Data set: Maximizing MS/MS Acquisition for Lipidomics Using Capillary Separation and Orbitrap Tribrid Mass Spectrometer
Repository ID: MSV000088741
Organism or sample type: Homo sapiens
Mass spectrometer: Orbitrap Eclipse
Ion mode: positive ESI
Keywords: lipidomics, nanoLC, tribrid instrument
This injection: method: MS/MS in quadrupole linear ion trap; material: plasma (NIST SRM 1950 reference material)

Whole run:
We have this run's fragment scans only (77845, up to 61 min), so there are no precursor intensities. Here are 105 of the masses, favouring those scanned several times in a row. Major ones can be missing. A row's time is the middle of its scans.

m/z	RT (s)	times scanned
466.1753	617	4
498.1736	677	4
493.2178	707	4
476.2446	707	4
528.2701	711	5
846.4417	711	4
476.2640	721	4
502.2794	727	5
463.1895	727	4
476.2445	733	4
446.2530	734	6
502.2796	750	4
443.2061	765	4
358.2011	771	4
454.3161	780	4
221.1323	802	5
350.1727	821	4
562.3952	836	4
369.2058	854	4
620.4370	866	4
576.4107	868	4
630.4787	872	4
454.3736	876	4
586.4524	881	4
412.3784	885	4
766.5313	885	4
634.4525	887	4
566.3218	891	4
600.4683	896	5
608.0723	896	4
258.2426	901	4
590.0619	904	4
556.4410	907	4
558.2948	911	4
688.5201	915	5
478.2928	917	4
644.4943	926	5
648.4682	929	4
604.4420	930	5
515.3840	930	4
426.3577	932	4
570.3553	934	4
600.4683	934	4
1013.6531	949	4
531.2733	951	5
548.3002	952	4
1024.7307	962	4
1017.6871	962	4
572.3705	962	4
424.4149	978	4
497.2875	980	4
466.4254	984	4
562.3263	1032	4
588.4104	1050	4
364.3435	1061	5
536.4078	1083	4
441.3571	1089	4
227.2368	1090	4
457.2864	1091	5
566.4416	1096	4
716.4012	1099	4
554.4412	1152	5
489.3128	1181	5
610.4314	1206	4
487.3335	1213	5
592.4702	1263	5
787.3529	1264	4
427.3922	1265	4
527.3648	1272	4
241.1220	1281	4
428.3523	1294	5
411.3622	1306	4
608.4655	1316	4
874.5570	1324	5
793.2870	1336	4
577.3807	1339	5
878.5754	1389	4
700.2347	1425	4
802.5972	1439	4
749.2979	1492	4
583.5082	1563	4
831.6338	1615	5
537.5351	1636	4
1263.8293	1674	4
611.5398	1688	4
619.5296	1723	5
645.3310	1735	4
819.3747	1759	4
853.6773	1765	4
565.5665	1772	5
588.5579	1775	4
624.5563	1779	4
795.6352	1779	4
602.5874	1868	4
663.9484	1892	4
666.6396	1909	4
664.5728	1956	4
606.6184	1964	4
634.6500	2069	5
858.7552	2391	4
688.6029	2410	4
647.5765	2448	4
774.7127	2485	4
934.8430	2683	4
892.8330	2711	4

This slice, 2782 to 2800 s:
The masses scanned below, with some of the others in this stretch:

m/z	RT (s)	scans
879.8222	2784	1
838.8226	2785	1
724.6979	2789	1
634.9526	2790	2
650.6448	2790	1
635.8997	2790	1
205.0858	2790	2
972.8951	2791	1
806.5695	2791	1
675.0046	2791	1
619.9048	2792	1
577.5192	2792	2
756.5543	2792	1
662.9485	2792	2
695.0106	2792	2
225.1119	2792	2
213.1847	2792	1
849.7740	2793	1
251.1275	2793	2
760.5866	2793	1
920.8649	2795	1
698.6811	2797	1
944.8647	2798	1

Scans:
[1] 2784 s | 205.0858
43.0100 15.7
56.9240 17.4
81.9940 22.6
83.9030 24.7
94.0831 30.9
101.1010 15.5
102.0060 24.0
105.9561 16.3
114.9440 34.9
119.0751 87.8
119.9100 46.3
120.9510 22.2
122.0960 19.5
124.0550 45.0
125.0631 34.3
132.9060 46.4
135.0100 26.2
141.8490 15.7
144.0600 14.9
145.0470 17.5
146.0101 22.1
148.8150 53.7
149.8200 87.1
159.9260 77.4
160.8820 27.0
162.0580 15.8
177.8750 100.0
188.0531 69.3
Unassigned.

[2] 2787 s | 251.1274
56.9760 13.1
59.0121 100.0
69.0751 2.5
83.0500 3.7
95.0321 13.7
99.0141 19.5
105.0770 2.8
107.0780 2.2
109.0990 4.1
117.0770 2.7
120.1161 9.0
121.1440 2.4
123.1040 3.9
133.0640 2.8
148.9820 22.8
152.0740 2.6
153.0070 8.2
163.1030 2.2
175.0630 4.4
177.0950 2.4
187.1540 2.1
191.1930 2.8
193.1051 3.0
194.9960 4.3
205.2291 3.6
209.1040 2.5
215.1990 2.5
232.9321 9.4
Ion formula probably C14H19O4+.
Fragment ions:
- 59.0121 C2H3O2+

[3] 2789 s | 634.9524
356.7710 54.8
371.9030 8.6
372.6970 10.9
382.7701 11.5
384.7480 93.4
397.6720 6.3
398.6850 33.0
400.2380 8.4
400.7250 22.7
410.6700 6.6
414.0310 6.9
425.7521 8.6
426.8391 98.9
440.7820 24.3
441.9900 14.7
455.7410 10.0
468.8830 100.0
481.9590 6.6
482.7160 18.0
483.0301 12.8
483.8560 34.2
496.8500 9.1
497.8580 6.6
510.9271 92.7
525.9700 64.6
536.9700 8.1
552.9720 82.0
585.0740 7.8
Reads as inorganic or metal-containing ion.

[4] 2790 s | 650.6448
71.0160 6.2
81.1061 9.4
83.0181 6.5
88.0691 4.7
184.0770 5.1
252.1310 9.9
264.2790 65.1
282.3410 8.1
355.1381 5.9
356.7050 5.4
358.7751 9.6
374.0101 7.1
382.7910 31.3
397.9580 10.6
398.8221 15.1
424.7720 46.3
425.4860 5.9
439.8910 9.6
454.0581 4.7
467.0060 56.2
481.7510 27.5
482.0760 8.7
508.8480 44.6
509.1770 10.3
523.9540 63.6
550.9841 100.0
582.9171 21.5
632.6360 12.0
Ion formula probably C42H84NO3+. Much of the strong signal is not assigned to this ion.

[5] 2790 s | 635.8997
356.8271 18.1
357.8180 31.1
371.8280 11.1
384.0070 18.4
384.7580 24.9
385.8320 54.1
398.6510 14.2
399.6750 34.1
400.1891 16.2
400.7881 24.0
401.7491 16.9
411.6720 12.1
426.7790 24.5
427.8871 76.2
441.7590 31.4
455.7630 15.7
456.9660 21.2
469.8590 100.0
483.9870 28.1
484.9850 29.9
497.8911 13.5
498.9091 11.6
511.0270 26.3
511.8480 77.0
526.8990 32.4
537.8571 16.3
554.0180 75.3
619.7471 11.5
Reads as inorganic or metal-containing ion.

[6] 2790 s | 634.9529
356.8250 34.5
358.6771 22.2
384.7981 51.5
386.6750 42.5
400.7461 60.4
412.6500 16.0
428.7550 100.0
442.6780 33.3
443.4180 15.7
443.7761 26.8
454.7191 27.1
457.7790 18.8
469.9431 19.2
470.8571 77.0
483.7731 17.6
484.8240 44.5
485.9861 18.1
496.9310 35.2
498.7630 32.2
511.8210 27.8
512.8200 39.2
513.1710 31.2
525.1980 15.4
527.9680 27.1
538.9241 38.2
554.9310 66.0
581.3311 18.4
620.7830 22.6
Reads as inorganic or metal-containing ion.

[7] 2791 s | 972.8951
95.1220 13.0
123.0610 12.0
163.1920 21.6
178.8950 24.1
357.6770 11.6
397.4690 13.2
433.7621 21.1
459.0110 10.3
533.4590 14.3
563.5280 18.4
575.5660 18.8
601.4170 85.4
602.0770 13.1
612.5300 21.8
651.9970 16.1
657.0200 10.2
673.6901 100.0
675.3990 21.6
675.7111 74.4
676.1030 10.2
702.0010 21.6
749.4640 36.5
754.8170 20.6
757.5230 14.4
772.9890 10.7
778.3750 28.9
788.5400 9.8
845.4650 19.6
Ion formula probably C62H118NO6+. Much of the strong signal is not assigned to this ion.

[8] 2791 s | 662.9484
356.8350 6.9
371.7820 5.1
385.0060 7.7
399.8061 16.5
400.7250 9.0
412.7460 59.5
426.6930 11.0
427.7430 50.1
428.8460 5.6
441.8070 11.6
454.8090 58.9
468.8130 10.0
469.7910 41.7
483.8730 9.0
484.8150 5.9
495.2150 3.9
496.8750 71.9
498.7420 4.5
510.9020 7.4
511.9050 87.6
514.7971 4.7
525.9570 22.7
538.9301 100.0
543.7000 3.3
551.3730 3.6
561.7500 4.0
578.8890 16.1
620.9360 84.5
Reads as inorganic or metal-containing ion.

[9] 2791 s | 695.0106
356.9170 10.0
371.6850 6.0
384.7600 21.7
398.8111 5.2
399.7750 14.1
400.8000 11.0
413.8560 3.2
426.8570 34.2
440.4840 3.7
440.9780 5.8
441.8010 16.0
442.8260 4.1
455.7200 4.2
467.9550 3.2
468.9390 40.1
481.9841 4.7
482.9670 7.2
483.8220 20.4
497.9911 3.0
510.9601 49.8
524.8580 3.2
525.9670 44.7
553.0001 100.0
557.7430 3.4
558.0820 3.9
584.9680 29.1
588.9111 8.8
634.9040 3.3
Reads as inorganic or metal-containing ion.

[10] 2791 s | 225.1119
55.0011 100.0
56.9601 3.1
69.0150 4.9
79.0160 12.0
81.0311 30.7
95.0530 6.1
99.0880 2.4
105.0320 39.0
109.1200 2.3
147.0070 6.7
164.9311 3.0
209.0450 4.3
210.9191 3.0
Ion formula C12H17O4+; adduct and structure open. This scan alone may not settle the call.

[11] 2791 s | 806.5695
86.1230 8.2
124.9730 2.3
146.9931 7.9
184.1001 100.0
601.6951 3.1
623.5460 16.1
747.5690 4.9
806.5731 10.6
A weak lead: PC 38:6, C46H80NO8P, [M+H]+.
Fragment ions:
- 747.5690 C45H80O6P+ (loss of CHNO2)
- 806.5731 precursor

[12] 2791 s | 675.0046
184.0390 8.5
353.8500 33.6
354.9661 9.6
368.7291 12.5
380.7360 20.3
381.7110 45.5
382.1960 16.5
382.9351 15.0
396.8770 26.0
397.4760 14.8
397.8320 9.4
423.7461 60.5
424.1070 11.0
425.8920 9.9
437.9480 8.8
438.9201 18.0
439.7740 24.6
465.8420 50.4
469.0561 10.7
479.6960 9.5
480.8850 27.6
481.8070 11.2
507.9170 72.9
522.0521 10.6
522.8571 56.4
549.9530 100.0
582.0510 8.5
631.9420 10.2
Reads as inorganic or metal-containing ion.

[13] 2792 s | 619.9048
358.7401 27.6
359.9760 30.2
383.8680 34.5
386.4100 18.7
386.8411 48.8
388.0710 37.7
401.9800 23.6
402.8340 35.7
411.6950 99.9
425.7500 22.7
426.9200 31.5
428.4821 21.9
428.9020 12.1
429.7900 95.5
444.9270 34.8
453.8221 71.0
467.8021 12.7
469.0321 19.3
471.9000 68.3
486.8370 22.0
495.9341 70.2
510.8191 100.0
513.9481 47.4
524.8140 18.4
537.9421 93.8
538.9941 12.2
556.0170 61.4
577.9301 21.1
Reads as inorganic or metal-containing ion.

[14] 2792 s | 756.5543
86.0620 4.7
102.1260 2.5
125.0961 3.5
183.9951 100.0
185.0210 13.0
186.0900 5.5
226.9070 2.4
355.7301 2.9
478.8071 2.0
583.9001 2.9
A weak lead: PC 34:3, C42H78NO8P, [M+H]+.
Fragment ions:
- 185.0210 C4H10O6P+
- 186.0900 C12H12NO+

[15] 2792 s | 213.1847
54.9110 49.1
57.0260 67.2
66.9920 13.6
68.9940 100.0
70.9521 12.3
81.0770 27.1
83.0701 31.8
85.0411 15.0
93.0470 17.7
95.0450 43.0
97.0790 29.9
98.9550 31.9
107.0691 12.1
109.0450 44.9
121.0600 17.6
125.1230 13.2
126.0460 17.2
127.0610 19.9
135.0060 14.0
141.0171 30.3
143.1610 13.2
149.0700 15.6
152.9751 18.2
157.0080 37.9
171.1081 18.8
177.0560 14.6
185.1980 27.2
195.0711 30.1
Ion formula probably C13H25O2+. Much of the strong signal is not assigned to this ion.

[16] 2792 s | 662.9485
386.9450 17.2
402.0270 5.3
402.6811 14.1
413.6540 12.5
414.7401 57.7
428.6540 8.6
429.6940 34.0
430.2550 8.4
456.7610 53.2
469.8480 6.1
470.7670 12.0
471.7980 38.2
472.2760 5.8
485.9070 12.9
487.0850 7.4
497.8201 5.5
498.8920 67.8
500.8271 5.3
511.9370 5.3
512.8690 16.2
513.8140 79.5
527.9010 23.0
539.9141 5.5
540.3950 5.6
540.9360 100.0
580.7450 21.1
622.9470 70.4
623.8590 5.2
Reads as inorganic or metal-containing ion.

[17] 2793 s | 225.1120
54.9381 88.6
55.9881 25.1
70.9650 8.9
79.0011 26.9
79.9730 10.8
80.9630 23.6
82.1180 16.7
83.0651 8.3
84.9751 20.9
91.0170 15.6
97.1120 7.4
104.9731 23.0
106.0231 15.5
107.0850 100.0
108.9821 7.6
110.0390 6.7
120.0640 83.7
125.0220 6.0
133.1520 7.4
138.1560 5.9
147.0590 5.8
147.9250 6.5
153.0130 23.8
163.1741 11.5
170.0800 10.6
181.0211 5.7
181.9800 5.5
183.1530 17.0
Ion formula probably C12H17O4+. Much of the strong signal is not assigned to this ion.

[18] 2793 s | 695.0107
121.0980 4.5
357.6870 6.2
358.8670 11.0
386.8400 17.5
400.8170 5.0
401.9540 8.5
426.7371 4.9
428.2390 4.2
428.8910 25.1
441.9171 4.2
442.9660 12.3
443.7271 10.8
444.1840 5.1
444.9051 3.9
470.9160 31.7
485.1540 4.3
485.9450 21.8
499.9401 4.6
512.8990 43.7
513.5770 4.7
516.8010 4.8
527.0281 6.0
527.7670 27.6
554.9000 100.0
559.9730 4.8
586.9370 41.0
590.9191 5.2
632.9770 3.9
Reads as inorganic or metal-containing ion.

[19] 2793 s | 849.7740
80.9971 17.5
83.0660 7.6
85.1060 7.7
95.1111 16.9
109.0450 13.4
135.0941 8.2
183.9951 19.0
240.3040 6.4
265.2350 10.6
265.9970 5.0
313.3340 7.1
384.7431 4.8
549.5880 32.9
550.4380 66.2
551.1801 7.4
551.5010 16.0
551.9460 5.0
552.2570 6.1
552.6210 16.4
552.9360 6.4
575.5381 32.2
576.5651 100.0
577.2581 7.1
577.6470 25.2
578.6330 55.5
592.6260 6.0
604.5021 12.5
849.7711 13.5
Ion formula probably C53H102NO6+. What was isolated is the M+1 isotope of that ion.

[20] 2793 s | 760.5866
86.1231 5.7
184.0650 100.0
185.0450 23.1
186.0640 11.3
Ion formula probably C42H83NO8P+.

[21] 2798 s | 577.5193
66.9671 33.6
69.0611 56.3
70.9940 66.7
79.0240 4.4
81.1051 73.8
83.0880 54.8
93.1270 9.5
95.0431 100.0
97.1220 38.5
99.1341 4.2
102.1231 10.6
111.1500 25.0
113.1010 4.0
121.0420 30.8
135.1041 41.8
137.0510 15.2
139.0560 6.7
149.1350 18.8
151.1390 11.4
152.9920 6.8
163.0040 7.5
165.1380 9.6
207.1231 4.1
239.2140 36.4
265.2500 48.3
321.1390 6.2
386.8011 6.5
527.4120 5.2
Ion formula probably C37H69O4+.

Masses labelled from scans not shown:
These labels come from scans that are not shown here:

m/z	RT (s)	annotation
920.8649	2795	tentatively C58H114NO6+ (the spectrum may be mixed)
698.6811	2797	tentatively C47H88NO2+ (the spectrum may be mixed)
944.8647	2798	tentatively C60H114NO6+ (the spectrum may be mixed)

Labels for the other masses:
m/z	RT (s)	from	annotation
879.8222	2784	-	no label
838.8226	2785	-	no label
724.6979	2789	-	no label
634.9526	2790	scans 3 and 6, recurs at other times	probably an inorganic or metal-containing ion (perhaps background, or a peak's tail)
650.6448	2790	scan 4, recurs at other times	tentatively C42H84NO3+ (the spectrum may be mixed) (perhaps background, or a peak's tail)
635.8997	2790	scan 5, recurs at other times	probably an inorganic or metal-containing ion (perhaps background, or a peak's tail)
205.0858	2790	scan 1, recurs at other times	no label (perhaps background, or a peak's tail)
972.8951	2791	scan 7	tentatively C62H118NO6+ (the spectrum may be mixed)
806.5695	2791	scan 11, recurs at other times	tentatively PC 38:6, C46H80NO8P [M+H]+ (perhaps background, or a peak's tail)
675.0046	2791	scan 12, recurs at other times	probably an inorganic or metal-containing ion (perhaps background, or a peak's tail)
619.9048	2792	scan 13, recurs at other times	probably an inorganic or metal-containing ion (perhaps background, or a peak's tail)
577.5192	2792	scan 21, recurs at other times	tentatively C37H69O4+ (perhaps background, or a peak's tail)
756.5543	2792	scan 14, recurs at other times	tentatively PC 34:3, C42H78NO8P [M+H]+ (perhaps background, or a peak's tail)
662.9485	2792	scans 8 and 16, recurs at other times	probably an inorganic or metal-containing ion (perhaps background, or a peak's tail)
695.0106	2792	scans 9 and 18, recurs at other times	probably an inorganic or metal-containing ion (perhaps background, or a peak's tail)
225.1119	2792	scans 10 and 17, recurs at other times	probably C12H17O4+ (perhaps background, or a peak's tail)
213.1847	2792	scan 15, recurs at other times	tentatively C13H25O2+ (the spectrum may be mixed) (perhaps background, or a peak's tail)
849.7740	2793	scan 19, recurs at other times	perhaps an isotope peak of C53H102NO6+ (perhaps background, or a peak's tail)
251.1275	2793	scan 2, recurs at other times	tentatively C14H19O4+ (perhaps background, or a peak's tail)
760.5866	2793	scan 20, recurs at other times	tentatively C42H83NO8P+ (perhaps background, or a peak's tail)